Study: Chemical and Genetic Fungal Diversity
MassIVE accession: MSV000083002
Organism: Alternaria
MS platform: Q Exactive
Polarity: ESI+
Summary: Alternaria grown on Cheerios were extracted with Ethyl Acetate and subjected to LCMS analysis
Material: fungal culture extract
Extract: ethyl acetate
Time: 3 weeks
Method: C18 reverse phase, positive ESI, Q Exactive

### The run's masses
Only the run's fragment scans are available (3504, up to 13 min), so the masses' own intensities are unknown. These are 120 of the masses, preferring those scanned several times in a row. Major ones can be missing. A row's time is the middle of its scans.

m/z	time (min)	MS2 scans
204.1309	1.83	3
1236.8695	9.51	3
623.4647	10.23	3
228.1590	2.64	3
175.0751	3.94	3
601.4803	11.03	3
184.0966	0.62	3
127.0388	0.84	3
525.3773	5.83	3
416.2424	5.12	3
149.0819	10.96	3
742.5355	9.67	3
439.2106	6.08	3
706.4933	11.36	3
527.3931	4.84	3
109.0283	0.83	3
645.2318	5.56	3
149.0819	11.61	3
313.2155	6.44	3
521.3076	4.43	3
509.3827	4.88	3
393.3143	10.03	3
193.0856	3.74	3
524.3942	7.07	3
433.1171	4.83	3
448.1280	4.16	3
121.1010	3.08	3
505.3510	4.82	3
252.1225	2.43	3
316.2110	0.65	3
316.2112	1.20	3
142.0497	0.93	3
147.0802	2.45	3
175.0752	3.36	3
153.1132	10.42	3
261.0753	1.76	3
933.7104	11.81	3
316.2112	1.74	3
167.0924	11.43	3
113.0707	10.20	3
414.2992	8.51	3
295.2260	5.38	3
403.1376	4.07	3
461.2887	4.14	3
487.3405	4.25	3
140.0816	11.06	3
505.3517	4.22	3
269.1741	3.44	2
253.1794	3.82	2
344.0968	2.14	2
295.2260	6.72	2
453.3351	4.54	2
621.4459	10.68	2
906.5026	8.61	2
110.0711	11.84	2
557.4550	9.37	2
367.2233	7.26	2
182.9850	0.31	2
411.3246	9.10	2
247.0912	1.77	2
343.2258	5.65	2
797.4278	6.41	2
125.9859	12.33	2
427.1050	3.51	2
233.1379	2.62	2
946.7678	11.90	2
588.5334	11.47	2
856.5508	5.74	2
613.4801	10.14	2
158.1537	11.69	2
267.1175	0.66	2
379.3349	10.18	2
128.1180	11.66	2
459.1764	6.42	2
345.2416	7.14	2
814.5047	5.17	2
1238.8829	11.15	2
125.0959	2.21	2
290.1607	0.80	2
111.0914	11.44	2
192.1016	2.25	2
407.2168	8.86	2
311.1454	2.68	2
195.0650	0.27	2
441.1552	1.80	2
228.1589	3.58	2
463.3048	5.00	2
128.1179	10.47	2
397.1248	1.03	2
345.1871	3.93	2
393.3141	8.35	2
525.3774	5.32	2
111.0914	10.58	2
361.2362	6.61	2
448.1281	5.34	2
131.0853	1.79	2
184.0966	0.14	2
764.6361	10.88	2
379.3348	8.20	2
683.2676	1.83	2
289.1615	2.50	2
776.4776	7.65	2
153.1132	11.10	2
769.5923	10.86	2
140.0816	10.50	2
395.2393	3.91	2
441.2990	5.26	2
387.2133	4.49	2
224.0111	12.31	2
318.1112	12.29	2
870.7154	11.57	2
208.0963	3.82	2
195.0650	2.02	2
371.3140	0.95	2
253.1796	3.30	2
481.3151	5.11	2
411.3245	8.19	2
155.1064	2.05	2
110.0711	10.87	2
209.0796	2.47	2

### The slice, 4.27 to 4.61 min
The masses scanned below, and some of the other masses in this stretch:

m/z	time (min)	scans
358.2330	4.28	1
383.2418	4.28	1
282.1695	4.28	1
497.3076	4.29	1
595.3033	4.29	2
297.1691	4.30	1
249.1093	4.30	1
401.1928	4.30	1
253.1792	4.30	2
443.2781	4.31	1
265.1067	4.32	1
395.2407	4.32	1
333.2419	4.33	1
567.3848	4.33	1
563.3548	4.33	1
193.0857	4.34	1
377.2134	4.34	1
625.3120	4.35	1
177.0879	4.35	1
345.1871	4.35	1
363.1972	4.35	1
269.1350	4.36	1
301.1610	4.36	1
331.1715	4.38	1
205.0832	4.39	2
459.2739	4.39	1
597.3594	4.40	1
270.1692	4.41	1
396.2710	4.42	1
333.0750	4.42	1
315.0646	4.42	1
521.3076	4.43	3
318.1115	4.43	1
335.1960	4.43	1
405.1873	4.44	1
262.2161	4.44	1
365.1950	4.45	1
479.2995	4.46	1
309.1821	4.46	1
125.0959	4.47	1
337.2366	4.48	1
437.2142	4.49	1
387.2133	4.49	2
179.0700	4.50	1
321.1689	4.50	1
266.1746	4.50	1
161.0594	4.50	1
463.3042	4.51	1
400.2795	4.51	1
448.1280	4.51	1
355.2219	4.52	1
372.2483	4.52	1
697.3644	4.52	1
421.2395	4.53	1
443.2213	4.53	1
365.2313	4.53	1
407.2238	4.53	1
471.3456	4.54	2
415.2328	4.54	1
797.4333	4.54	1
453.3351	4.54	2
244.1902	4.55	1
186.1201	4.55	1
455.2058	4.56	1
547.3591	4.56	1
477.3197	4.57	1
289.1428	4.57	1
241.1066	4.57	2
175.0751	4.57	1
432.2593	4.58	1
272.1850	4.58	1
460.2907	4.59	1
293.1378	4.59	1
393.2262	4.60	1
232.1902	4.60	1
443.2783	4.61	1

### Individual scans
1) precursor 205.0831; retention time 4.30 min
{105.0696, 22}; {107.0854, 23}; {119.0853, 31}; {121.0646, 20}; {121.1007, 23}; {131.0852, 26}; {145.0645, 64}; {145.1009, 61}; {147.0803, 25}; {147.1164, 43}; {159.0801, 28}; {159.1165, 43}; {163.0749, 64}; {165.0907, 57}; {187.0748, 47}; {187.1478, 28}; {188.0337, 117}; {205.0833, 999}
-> Likely formula C10H14O3 ([M+Na]+, ion C10H14NaO3+). Another ion of the same compound would help confirm this. Confidence 0.75.
Fragment ions:
- 205.0833 C10H14NaO3+ (precursor)
- 165.0907 C10H13O2+ (loss of HNaO)
- 163.0749 C10H11O2+
- 147.0803 C10H11O+
- 145.0645 C10H9O+
- 131.0852 C10H11+
- 121.0646 C8H9O+ (loss of C2H5NaO2)
- 119.0853 C9H11+ (loss of CH3NaO3)
- 107.0854 C8H11+ (loss of C2H3NaO3)
- 105.0696 C8H9+

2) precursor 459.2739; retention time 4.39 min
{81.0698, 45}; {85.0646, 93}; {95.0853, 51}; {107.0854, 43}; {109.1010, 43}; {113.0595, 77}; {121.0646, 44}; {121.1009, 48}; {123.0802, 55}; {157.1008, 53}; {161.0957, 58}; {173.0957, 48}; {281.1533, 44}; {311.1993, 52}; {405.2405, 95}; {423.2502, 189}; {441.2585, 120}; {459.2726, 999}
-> Composition C27H39O6+; not identified further. Confidence 1.00.
Fragment ions:
- 459.2726 C27H39O6+ (precursor)
- 405.2405 C27H33O3+ (loss of 3 H2O)
- 311.1993 C21H27O2+
- 281.1533 C19H21O2+
- 173.0957 C12H13O+
- 161.0957 C11H13O+
- 157.1008 C12H13+
- 123.0802 C8H11O+
- 121.0646 C8H9O+
- 113.0595 C6H9O2+
- 109.1010 C8H13+
- 107.0854 C8H11+
- 95.0853 C7H11+
- 85.0646 C5H9O+
- 81.0698 C6H9+

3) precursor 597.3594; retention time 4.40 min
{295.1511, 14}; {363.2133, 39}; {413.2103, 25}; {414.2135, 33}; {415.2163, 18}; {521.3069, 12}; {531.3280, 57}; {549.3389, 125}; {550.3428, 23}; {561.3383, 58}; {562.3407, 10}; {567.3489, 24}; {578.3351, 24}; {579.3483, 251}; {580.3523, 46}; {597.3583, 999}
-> Likely formula C30H54O10 ([M+Na]+, ion C30H54NaO10+). Confidence 0.96.
Fragment ions:
- 597.3583 C30H54NaO10+ (precursor)
- 579.3483 C30H52NaO9+ (loss of H2O)
- 567.3489 C29H52NaO9+ (loss of CH2O)
- 549.3389 C29H50NaO8+ (loss of CH4O2)
- 521.3069 C27H46NaO8+ (loss of C3H8O2)
- 363.2133 C19H32NaO5+
- 295.1511 C14H24NaO5+

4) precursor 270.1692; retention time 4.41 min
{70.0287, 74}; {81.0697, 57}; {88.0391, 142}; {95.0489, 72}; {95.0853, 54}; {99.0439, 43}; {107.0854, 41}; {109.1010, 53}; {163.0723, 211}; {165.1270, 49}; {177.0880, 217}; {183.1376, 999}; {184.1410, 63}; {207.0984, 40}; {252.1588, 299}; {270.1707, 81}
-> Likely formula C14H23NO4 ([M+H]+, ion C14H24NO4+). Confidence 0.82.
Fragment ions:
- 270.1707 C14H24NO4+ (precursor)
- 252.1588 C14H22NO3+ (loss of H2O)
- 183.1376 C11H19O2+ (loss of C3H5NO2)
- 165.1270 C11H17O+
- 109.1010 C8H13+
- 107.0854 C8H11+
- 99.0439 C5H7O2+
- 95.0853 C7H11+
- 95.0489 C6H7O+
- 88.0391 C3H6NO2+
- 81.0697 C6H9+
- 70.0287 C3H4NO+

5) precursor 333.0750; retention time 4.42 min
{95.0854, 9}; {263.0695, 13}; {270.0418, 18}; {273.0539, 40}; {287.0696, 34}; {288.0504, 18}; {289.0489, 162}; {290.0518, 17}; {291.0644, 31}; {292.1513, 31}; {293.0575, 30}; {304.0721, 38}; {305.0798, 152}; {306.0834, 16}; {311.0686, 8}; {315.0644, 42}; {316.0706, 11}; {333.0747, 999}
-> Composition C20H13O5+; not identified further. Confidence 0.99.
Fragment ions:
- 333.0747 C20H13O5+ (precursor)
- 315.0644 C20H11O4+ (loss of H2O)
- 305.0798 C19H13O4+ (loss of CO)
- 304.0721 C19H12O4+•
- 291.0644 C18H11O4+ (loss of C2H2O)
- 287.0696 C19H11O3+ (loss of CH2O2)
- 263.0695 C17H11O3+ (loss of C3H2O2)

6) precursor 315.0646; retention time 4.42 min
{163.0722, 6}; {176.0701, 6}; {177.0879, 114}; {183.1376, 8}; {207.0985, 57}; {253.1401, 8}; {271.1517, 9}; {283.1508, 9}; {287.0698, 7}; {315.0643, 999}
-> Best ion formula, uncertain: C20H11O4+. Another ion of the same compound would help confirm this.

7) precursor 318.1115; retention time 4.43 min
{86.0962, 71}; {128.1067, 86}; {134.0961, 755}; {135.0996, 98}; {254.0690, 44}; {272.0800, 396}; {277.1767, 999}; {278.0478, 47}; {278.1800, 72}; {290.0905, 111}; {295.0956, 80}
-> Low-mass fragments fit 134.0961 C9H12N+, 128.1067 C7H14NO+, 86.0962 C5H12N+.

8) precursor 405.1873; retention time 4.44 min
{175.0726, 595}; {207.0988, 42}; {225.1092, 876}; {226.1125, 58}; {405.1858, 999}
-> Likely formula C20H30O7 ([M+Na]+, ion C20H30NaO7+). Confidence 0.85.
Fragment ions:
- 405.1858 C20H30NaO7+ (precursor)
- 225.1092 C10H18NaO4+
- 207.0988 C10H16NaO3+
- 175.0726 C9H12NaO2+

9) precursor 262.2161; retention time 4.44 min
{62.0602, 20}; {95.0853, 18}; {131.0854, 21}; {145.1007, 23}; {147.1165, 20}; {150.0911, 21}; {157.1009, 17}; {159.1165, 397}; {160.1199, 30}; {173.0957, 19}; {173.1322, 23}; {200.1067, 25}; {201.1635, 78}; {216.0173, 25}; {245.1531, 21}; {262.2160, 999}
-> Best ion formula, uncertain: C17H28NO+. Confidence 0.78.
Fragment ions:
- 262.2160 C17H28NO+ (precursor)
- 201.1635 C15H21+ (loss of C2H7NO)
- 173.1322 C13H17+ (loss of C4H11NO)
- 159.1165 C12H15+
- 150.0911 C9H12NO+
- 147.1165 C11H15+
- 145.1007 C11H13+
- 131.0854 C10H11+
- 95.0853 C7H11+
- 62.0602 C2H8NO+

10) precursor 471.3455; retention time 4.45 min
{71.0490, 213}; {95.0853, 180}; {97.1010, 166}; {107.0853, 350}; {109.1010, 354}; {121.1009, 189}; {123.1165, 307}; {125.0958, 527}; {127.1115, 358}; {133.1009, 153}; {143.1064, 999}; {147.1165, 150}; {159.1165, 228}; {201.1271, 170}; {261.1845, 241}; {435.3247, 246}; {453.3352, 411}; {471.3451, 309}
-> Composition C30H47O4+; not identified further. Confidence 1.00.
Fragment ions:
- 471.3451 C30H47O4+ (precursor)
- 453.3352 C30H45O3+ (loss of H2O)
- 435.3247 C30H43O2+ (loss of 2 H2O)
- 261.1845 C17H25O2+
- 201.1271 C14H17O+
- 159.1165 C12H15+
- 147.1165 C11H15+
- 143.1064 C8H15O2+
- 133.1009 C10H13+
- 127.1115 C8H15O+
- 125.0958 C8H13O+
- 123.1165 C9H15+
- 109.1010 C8H13+
- 107.0853 C8H11+
- 97.1010 C7H13+
- 95.0853 C7H11+
- 71.0490 C4H7O+

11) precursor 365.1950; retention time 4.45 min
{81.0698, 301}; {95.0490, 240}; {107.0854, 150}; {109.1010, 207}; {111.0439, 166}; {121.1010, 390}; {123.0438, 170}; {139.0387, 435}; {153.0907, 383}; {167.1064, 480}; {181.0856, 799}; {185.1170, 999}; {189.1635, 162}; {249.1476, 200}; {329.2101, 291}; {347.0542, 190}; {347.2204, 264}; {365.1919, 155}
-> Likely formula C20H28O6 ([M+H]+, ion C20H29O6+). Confidence 0.77.
Fragment ions:
- 365.1919 C20H29O6+ (precursor)
- 249.1476 C15H21O3+
- 189.1635 C14H21+
- 185.1170 C10H17O3+
- 181.0856 C10H13O3+
- 167.1064 C10H15O2+
- 153.0907 C9H13O2+
- 139.0387 C7H7O3+
- 123.0438 C7H7O2+
- 111.0439 C6H7O2+
- 109.1010 C8H13+
- 107.0854 C8H11+
- 95.0490 C6H7O+
- 81.0698 C6H9+

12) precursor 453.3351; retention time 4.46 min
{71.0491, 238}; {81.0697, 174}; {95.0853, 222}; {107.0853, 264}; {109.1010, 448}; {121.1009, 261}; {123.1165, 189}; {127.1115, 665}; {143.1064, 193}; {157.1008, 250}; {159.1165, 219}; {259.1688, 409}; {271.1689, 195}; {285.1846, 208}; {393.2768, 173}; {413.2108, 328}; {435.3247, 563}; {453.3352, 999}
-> Composition C30H45O3+; not identified further. Confidence 1.00.
Fragment ions:
- 453.3352 C30H45O3+ (precursor)
- 435.3247 C30H43O2+ (loss of H2O)
- 393.2768 C27H37O2+ (loss of C3H8O)
- 285.1846 C19H25O2+
- 271.1689 C18H23O2+
- 259.1688 C17H23O2+
- 159.1165 C12H15+
- 157.1008 C12H13+
- 143.1064 C8H15O2+
- 127.1115 C8H15O+
- 123.1165 C9H15+
- 109.1010 C8H13+
- 107.0853 C8H11+
- 95.0853 C7H11+
- 81.0697 C6H9+
- 71.0491 C4H7O+

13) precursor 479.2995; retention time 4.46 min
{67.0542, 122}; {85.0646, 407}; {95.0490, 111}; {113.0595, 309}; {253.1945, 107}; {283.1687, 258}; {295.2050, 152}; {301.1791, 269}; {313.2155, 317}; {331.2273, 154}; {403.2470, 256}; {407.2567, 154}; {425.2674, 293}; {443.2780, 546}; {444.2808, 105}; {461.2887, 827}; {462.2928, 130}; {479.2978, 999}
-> Composition C27H43O7+; not identified further. Confidence 1.00.
Fragment ions:
- 479.2978 C27H43O7+ (precursor)
- 461.2887 C27H41O6+ (loss of H2O)
- 443.2780 C27H39O5+ (loss of 2 H2O)
- 425.2674 C27H37O4+ (loss of 3 H2O)
- 407.2567 C27H35O3+
- 403.2470 C24H35O5+ (loss of C3H8O2)
- 331.2273 C21H31O3+
- 313.2155 C21H29O2+
- 301.1791 C19H25O3+
- 253.1945 C19H25+
- 113.0595 C6H9O2+
- 95.0490 C6H7O+
- 85.0646 C5H9O+
- 67.0542 C5H7+

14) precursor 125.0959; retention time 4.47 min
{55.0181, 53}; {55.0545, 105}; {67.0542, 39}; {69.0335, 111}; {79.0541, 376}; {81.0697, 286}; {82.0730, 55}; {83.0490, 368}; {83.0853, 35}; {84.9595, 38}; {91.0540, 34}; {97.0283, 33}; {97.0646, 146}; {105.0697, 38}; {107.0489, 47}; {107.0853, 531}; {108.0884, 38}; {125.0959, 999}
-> Composition C8H13O+; not identified further. Confidence 1.00. Class: Organooxygen compounds.
Fragment ions:
- 125.0959 C8H13O+ (precursor)
- 107.0853 C8H11+ (loss of H2O)
- 97.0646 C6H9O+ (loss of C2H4)
- 91.0540 C7H7+
- 83.0853 C6H11+ (loss of C2H2O)
- 83.0490 C5H7O+ (loss of C3H6)
- 81.0697 C6H9+ (loss of C2H4O)
- 79.0541 C6H7+ (loss of C2H6O)
- 69.0335 C4H5O+ (loss of C4H8)
- 67.0542 C5H7+ (loss of C3H6O)
- 55.0545 C4H7+ (loss of C4H6O)
- 55.0181 C3H3O+ (loss of C5H10)

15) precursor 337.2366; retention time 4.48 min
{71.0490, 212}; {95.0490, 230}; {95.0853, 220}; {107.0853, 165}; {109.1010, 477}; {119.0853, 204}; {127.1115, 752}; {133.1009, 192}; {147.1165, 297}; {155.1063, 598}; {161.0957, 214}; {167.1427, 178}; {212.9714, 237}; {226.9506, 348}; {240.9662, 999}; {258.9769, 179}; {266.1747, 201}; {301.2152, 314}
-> Composition C20H33O4+; not identified further. Confidence 1.00.
Fragment ions:
- 301.2152 C20H29O2+ (loss of 2 H2O)
- 167.1427 C11H19O+
- 161.0957 C11H13O+
- 155.1063 C9H15O2+
- 147.1165 C11H15+
- 133.1009 C10H13+
- 127.1115 C8H15O+
- 119.0853 C9H11+
- 109.1010 C8H13+
- 107.0853 C8H11+
- 95.0853 C7H11+
- 95.0490 C6H7O+
- 71.0490 C4H7O+

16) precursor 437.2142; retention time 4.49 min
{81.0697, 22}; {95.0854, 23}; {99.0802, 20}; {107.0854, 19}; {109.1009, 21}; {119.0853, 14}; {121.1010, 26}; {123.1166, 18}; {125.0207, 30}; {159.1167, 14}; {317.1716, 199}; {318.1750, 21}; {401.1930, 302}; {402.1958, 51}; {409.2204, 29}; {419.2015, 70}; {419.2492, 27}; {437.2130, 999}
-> [M+Na]+ of C22H30N4O4; probably Tentoxin, CC(C)CC1NC(=O)C(C)N(C)C(=O)CNC(=O)C(=Cc2ccccc2)N(C)C1=O or a near isomer. Another ion of the same compound would help confirm this. Confidence 0.73.
Fragment ions:
- 437.2130 C22H30N4NaO4+ (precursor)
- 409.2204 C21H30N4NaO3+ (loss of CO)
- 317.1716 C17H26NaO4+
- 159.1167 C12H15+
- 125.0207 C4H6NaO3+
- 123.1166 C9H15+
- 119.0853 C9H11+
- 109.1009 C8H13+
- 107.0854 C8H11+
- 99.0802 C6H11O+
- 95.0854 C7H11+
- 81.0697 C6H9+

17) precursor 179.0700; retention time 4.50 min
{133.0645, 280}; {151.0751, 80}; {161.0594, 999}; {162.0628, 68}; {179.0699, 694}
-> [M+H]+ of C10H10O3; best candidate, uncertain: 4-Methoxycinnamic acid, COc1ccc(C=CC(=O)O)cc1. Confidence 0.68. Class: Cinnamic acids and derivatives.
Candidates for C10H10O3 [M+H]+, with the chance of each:
- 4-Methoxycinnamic acid, COc1ccc(C=CC(=O)O)cc1 (0.68)
- not listed (0.32)
Fragment ions:
- 179.0699 C10H11O3+ (precursor)
- 161.0594 C10H9O2+ (loss of H2O)
- 151.0751 C9H11O2+ (loss of CO)
- 133.0645 C9H9O+ (loss of CH2O2)

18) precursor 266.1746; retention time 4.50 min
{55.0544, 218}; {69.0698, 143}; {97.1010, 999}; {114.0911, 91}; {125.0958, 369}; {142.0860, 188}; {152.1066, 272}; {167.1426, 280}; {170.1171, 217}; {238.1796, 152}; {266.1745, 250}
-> Composition C15H24NO3+; not identified further. Confidence 0.99.
Fragment ions:
- 266.1745 C15H24NO3+ (precursor)
- 238.1796 C14H24NO2+ (loss of CO)
- 170.1171 C9H16NO2+ (loss of C6H8O)
- 167.1426 C11H19O+ (loss of C4H5NO2)
- 152.1066 C9H14NO+
- 142.0860 C7H12NO2+
- 125.0958 C8H13O+
- 114.0911 C6H12NO+
- 97.1010 C7H13+
- 69.0698 C5H9+
- 55.0544 C4H7+

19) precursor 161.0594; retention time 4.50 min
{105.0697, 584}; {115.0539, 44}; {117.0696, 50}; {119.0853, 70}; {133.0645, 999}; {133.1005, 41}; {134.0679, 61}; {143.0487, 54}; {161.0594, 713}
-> Appears at about the same time as scan 17, and the two masses fit one molecule, C10H10O3, as [M+H]+ there and [M+H-H2O]+ here. That would make the ion C10H9O2+.
Fragment ions:
- 161.0594 C10H9O2+ (precursor)
- 143.0487 C10H7O+ (loss of H2O)
- 133.0645 C9H9O+ (loss of CO)
- 117.0696 C9H9+ (loss of CO2)
- 115.0539 C9H7+ (loss of CH2O2)
- 105.0697 C8H9+ (loss of C2O2)

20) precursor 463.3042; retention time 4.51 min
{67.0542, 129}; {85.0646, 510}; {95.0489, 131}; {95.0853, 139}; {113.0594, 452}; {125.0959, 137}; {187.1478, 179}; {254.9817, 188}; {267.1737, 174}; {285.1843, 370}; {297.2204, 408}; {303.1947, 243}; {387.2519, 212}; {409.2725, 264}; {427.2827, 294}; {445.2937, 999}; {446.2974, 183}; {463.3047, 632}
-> Composition C27H43O6+; not identified further. Confidence 1.00. Class: Steroids and steroid derivatives.
Fragment ions:
- 463.3047 C27H43O6+ (precursor)
- 445.2937 C27H41O5+ (loss of H2O)
- 427.2827 C27H39O4+ (loss of 2 H2O)
- 409.2725 C27H37O3+ (loss of 3 H2O)
- 387.2519 C24H35O4+ (loss of C3H8O2)
- 303.1947 C19H27O3+
- 297.2204 C21H29O+
- 285.1843 C19H25O2+
- 187.1478 C14H19+
- 125.0959 C8H13O+
- 113.0594 C6H9O2+
- 95.0853 C7H11+
- 95.0489 C6H7O+
- 85.0646 C5H9O+
- 67.0542 C5H7+

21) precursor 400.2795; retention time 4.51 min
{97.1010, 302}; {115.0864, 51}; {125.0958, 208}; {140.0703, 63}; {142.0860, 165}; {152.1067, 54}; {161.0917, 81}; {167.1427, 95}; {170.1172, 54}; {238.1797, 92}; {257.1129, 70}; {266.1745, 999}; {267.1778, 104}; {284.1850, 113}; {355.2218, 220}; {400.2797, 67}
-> Mass differences fit C2H7N to 355.2218. Tentative formulas, best first: C20H38N3O5+ 0.63. Top candidate: [M+H]+ of C20H37N3O5. Under C20H38N3O5+: fragment formulas: 355.2218 C18H31N2O5+, 284.1850 C15H26NO4+, 266.1745 C15H24NO3+, 257.1129 C11H17N2O5+, 238.1797 C14H24NO2+, 170.1172 C9H16NO2+, 167.1427 C11H19O+, 161.0917 C6H13N2O3+, 152.1067 C9H14NO+, 142.0860 C7H12NO2+, 140.0703 C7H10NO2+, 125.0958 C8H13O+, 115.0864 C5H11N2O+, 97.1010 C7H13+.

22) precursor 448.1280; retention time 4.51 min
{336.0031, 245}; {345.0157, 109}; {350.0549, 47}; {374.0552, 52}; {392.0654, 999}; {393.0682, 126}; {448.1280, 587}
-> Reads as metal adduct ion. Confidence 0.50.

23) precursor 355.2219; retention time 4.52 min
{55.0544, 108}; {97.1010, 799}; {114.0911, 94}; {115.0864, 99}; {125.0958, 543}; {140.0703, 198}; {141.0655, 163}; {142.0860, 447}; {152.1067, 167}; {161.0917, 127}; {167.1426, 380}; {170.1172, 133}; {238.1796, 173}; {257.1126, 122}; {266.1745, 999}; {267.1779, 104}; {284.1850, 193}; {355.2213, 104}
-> Likely formula C18H30N2O5 ([M+H]+, ion C18H31N2O5+). Confidence 0.71.
Candidates for C18H30N2O5 [M+H]+, with the chance of each:
- CCC(C)C1OC(=O)C(C)NC(=O)CN(C)C(=O)C(C)(C)C(=O)C1C (0.20)
- not listed (0.80)
Fragment ions:
- 355.2213 C18H31N2O5+ (precursor)
- 284.1850 C15H26NO4+ (loss of C3H5NO)
- 266.1745 C15H24NO3+ (loss of C3H7NO2)
- 257.1126 C11H17N2O5+ (loss of C7H14)
- 238.1796 C14H24NO2+
- 170.1172 C9H16NO2+
- 167.1426 C11H19O+
- 161.0917 C6H13N2O3+
- 152.1067 C9H14NO+
- 142.0860 C7H12NO2+
- 141.0655 C6H9N2O2+
- 140.0703 C7H10NO2+
- 125.0958 C8H13O+
- 115.0864 C5H11N2O+
- 114.0911 C6H12NO+
- 97.1010 C7H13+
- 55.0544 C4H7+

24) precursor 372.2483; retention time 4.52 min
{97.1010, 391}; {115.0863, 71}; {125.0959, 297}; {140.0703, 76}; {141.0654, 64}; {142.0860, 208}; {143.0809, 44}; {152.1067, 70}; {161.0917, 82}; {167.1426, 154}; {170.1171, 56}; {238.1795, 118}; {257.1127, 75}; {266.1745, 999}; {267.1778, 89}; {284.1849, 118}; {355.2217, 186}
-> Appears at about the same time as scan 23, and together they fit one molecule, C18H30N2O5, as [M+H]+ there and [M+NH4]+ here. The ion is then C18H34N3O5+.
Fragment ions:
- 355.2217 C18H31N2O5+ (loss of NH3)
- 284.1849 C15H26NO4+ (loss of C3H8N2O)
- 266.1745 C15H24NO3+
- 257.1127 C11H17N2O5+
- 238.1795 C14H24NO2+
- 170.1171 C9H16NO2+
- 167.1426 C11H19O+
- 161.0917 C6H13N2O3+
- 152.1067 C9H14NO+
- 143.0809 C6H11N2O2+
- 142.0860 C7H12NO2+
- 141.0654 C6H9N2O2+
- 140.0703 C7H10NO2+
- 125.0959 C8H13O+
- 115.0863 C5H11N2O+
- 97.1010 C7H13+

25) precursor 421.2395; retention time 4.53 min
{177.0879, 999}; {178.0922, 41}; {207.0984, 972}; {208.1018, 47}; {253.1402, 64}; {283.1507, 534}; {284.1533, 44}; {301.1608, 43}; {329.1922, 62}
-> Likely COCOCN(COC)c1nc(N(COC)COC)nc(N(COC)COC)n1 (C16H32N6O7, [M+H]+). Confidence 0.76. Class: Organonitrogen compounds.
Candidates for C16H32N6O7 [M+H]+, with the chance of each:
- COCOCN(COC)c1nc(N(COC)COC)nc(N(COC)COC)n1 (0.76)
- not listed (0.24)
Fragment ions:
- 329.1922 C13H25N6O4+ (loss of C3H8O3)
- 301.1608 C11H21N6O4+
- 207.0984 C8H11N6O+
- 177.0879 C7H9N6+

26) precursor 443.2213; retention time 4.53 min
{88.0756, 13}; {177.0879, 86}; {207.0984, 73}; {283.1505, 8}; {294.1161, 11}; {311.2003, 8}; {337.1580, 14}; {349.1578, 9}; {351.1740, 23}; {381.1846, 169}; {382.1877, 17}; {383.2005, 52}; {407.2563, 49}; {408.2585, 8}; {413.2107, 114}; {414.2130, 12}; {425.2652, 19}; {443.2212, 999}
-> Comes out with scan 25, and the two masses fit one molecule, C16H32N6O7, as [M+H]+ there and [M+Na]+ here. Tentatively COCOCN(COC)c1nc(N(COC)COC)nc(N(COC)COC)n1 or a related isomer (C16H32N6O7, [M+Na]+). Confidence 0.52.
Candidates for C16H32N6O7 [M+Na]+, with the chance of each:
- COCOCN(COC)c1nc(N(COC)COC)nc(N(COC)COC)n1 (0.20)
- COCN(COC)c1nc(N(COC)COC)nc(N(COC)COCCO)n1 (in silico) (0.04)
- not listed (0.76)
Fragment ions:
- 443.2212 C16H32N6NaO7+ (precursor)
- 413.2107 C15H30N6NaO6+ (loss of CH2O)
- 383.2005 C14H28N6NaO5+ (loss of C2H4O2)
- 381.1846 C14H26N6NaO5+ (loss of C2H6O2)
- 351.1740 C13H24N6NaO4+ (loss of C3H8O3)
- 337.1580 C12H22N6NaO4+
- 294.1161 C10H17N5NaO4+
- 88.0756 C4H10NO+

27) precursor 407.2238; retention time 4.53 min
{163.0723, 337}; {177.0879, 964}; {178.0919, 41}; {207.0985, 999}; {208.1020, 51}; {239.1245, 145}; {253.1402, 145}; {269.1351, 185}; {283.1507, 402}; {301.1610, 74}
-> Likely formula C15H30N6O7 ([M+H]+, ion C15H31N6O7+). Confidence 0.75.
Candidates for C15H30N6O7 [M+H]+, with the chance of each:
- COCOCN(COC)c1nc(N(CO)COC)nc(N(COC)COC)n1 (0.49)
- not listed (0.51)
Fragment ions:
- 301.1610 C11H21N6O4+
- 207.0985 C8H11N6O+
- 177.0879 C7H9N6+
- 163.0723 C6H7N6+

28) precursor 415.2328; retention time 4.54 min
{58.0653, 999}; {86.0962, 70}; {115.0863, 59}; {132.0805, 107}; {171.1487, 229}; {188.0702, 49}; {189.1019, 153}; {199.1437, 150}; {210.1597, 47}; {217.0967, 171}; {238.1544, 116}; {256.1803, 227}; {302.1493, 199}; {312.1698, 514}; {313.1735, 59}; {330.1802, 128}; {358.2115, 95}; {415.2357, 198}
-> Comes out with scan 16, and together they fit one molecule, C22H30N4O4, as [M+Na]+ there and [M+H]+ here. [M+H]+, C22H30N4O4, CC(C)CC1NC(=O)C(C)N(C)C(=O)CNC(=O)C(=Cc2ccccc2)N(C)C1=O, Tentoxin [level 2] Regioisomers cannot be ruled out by MS2. Belongs to Carboxylic acids and derivatives.
Fragment ions:
- 415.2357 C22H31N4O4+ (precursor)
- 358.2115 C20H28N3O3+ (loss of C2H3NO)
- 330.1802 C18H24N3O3+ (loss of C4H7NO)
- 312.1698 C18H22N3O2+
- 302.1493 C16H20N3O3+
- 256.1803 C16H22N3+
- 238.1544 C12H20N3O2+
- 217.0967 C12H13N2O2+
- 210.1597 C11H20N3O+
- 199.1437 C10H19N2O2+
- 189.1019 C11H13N2O+
- 188.0702 C11H10NO2+
- 171.1487 C9H19N2O+
- 132.0805 C9H10N+
- 115.0863 C5H11N2O+
- 86.0962 C5H12N+
- 58.0653 C3H8N+

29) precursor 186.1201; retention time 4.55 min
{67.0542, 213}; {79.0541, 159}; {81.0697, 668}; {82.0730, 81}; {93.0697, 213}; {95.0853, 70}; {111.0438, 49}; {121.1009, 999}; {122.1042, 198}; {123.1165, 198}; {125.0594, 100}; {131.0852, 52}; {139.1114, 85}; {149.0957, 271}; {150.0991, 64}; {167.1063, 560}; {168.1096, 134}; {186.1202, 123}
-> Likely formula C10H16O3 ([M+H]+, ion C10H17O3+). The selected precursor is its M+1 isotope peak. Confidence 0.88.

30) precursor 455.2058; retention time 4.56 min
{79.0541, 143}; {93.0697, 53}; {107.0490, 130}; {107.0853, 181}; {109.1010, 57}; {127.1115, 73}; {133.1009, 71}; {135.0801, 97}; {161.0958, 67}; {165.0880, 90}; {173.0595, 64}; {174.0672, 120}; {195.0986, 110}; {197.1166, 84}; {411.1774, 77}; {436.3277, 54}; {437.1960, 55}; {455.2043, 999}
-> Likely formula C26H30O7 ([M+H]+, ion C26H31O7+). This scan alone may not settle the call. Confidence 0.71.
Fragment ions:
- 455.2043 C26H31O7+ (precursor)
- 437.1960 C26H29O6+ (loss of H2O)
- 197.1166 C11H17O3+
- 174.0672 C11H10O2+•
- 173.0595 C11H9O2+
- 161.0958 C11H13O+
- 135.0801 C9H11O+
- 133.1009 C10H13+
- 127.1115 C8H15O+
- 109.1010 C8H13+
- 107.0853 C8H11+
- 107.0490 C7H7O+
- 93.0697 C7H9+
- 79.0541 C6H7+

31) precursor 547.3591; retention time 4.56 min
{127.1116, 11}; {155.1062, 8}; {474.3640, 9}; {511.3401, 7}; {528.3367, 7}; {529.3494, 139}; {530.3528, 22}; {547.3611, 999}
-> Likely formula C30H52O7 ([M+Na]+, ion C30H52NaO7+). Confidence 0.92.
Fragment ions:
- 547.3611 C30H52NaO7+ (precursor)
- 529.3494 C30H50NaO6+ (loss of H2O)
- 155.1062 C9H15O2+
- 127.1116 C8H15O+

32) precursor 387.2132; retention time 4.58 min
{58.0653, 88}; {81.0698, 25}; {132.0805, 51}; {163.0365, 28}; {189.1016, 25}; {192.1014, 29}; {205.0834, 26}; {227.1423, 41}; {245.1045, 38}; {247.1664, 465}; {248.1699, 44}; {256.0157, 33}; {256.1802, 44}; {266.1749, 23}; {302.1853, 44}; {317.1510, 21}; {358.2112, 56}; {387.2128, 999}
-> Likely formula C21H32O5 ([M+Na]+, ion C21H32NaO5+). Confidence 0.72.
Candidates for C21H32O5 [M+Na]+, with the chance of each:
- Talarolutin B, CC1CC(=O)C2=C(O1)OC1(C)CCC3C(C)(C)C(O)CC(O)C3(C)C1C2 (0.14)
- Tricycloalternarene 6a, CC(CCC(O)C(C)(C)O)C1=CCC2(C)OC3=C(CC12)C(=O)CCC3O (0.03)
- Tricycloalternarene 6b, CC(CCC(O)C(C)(C)O)C1=CCC2(C)OC3=C(CC12)C(=O)C(O)CC3 (0.03)
- not listed (0.80)
Fragment ions:
- 387.2128 C21H32NaO5+ (precursor)
- 358.2112 C20H31NaO4+•
- 247.1664 C14H24NaO2+
- 227.1423 C16H19O+
- 205.0834 C10H14NaO3+
- 163.0365 C7H8NaO3+
- 81.0698 C6H9+

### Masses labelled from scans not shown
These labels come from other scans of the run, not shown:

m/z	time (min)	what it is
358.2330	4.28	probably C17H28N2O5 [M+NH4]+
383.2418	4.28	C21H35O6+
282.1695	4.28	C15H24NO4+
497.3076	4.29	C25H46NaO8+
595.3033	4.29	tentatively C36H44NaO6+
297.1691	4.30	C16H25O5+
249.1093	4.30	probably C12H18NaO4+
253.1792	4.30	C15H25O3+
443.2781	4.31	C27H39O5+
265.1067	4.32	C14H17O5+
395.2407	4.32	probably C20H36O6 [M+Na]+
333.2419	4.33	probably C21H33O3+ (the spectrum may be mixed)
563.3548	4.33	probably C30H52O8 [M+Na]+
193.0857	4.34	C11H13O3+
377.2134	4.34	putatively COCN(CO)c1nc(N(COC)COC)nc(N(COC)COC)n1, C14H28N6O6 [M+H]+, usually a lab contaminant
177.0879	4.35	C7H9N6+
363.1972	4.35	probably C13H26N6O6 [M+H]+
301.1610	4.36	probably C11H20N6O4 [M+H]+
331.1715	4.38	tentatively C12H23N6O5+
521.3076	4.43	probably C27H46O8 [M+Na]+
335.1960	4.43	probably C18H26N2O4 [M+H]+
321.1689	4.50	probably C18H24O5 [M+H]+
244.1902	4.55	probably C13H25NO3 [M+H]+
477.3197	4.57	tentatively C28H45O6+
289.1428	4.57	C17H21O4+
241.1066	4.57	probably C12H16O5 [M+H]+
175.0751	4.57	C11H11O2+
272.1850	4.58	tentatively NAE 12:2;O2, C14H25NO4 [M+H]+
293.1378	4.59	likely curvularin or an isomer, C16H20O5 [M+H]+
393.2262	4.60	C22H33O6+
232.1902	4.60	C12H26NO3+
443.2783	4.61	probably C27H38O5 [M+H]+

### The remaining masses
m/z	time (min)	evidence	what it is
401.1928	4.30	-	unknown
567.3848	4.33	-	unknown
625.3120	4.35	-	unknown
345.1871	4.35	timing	probably [M+H-H2O]+ of the molecule that gives 363.1972 (C13H26N6O6)
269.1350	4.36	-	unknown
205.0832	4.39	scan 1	probably C10H14O3 [M+Na]+
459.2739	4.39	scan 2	C27H39O6+
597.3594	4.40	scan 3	probably C30H54O10 [M+Na]+
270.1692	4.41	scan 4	probably C14H23NO4 [M+H]+
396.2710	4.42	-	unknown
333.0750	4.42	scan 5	C20H13O5+
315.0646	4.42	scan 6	tentatively C20H11O4+
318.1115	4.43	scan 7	unknown
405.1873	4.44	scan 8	probably C20H30O7 [M+Na]+
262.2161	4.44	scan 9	tentatively C17H28NO+
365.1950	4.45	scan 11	probably C20H28O6 [M+H]+
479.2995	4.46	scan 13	C27H43O7+
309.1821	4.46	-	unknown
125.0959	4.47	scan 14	C8H13O+
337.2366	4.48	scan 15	C20H33O4+
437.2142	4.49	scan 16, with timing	probably [M+Na]+ of the molecule that gives 415.2328 (putatively Tentoxin or an isomer)
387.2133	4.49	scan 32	probably C21H32O5 [M+Na]+
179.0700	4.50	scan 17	tentatively 4-Methoxycinnamic acid, C10H10O3 [M+H]+
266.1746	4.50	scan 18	C15H24NO3+
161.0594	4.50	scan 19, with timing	probably [M+H-H2O]+ of the molecule that gives 179.0700 (tentatively 4-Methoxycinnamic acid)
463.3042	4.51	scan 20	C27H43O6+
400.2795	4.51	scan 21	unknown
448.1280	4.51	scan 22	probably a metal adduct ion
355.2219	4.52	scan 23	probably C18H30N2O5 [M+H]+
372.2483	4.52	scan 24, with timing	probably [M+NH4]+ of the molecule that gives 355.2219 (C18H30N2O5)
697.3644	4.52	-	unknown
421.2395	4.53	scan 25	likely COCOCN(COC)c1nc(N(COC)COC)nc(N(COC)COC)n1, C16H32N6O7 [M+H]+, usually a lab contaminant
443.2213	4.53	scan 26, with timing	probably [M+Na]+ of the molecule that gives 421.2395 (likely COCOCN(COC)c1nc(N(COC)COC)nc(N(COC)COC)n1), usually a lab contaminant
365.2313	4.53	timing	probably [M+H]+ of the molecule that gives 387.2133 (C21H32O5)
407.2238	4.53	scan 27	probably C15H30N6O7 [M+H]+
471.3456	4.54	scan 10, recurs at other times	C30H47O4+ (perhaps background, or a peak's tail)
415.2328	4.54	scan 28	putatively Tentoxin or an isomer, C22H30N4O4 [M+H]+
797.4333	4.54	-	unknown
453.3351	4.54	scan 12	C30H45O3+
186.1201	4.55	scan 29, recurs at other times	perhaps an isotope peak of C10H17O3+ (perhaps background, or a peak's tail)
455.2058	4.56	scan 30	probably C26H30O7 [M+H]+
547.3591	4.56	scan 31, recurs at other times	probably C30H52O7 [M+Na]+ (perhaps background, or a peak's tail)
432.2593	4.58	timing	probably [M+NH4]+ of the molecule that gives 415.2328 (putatively Tentoxin or an isomer)
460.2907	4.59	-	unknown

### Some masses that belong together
- At 4.35 min, 2 masses probably come from one molecule, C13H26N6O6: 363.1972 [M+H]+ and 345.1871 [M+H-H2O]+.
- At 4.49 min, 2 masses probably come from one molecule, C21H32O5: 387.2133 [M+Na]+ and 365.2313 [M+H]+.
- At 4.50 min, 2 masses probably come from one molecule, tentatively 4-Methoxycinnamic acid (C10H10O3): 179.0700 [M+H]+ and 161.0594 [M+H-H2O]+.
- At 4.52 min, 2 masses probably come from one molecule, C18H30N2O5: 355.2219 [M+H]+ and 372.2483 [M+NH4]+.
- At 4.53 min, 2 masses probably come from one molecule, likely COCOCN(COC)c1nc(N(COC)COC)nc(N(COC)COC)n1 (C16H32N6O7), usually a lab contaminant: 421.2395 [M+H]+ and 443.2213 [M+Na]+.
- At 4.54 min, 3 masses probably come from one molecule, putatively Tentoxin or an isomer (C22H30N4O4): 415.2328 [M+H]+, 437.2142 [M+Na]+ and 432.2593 [M+NH4]+.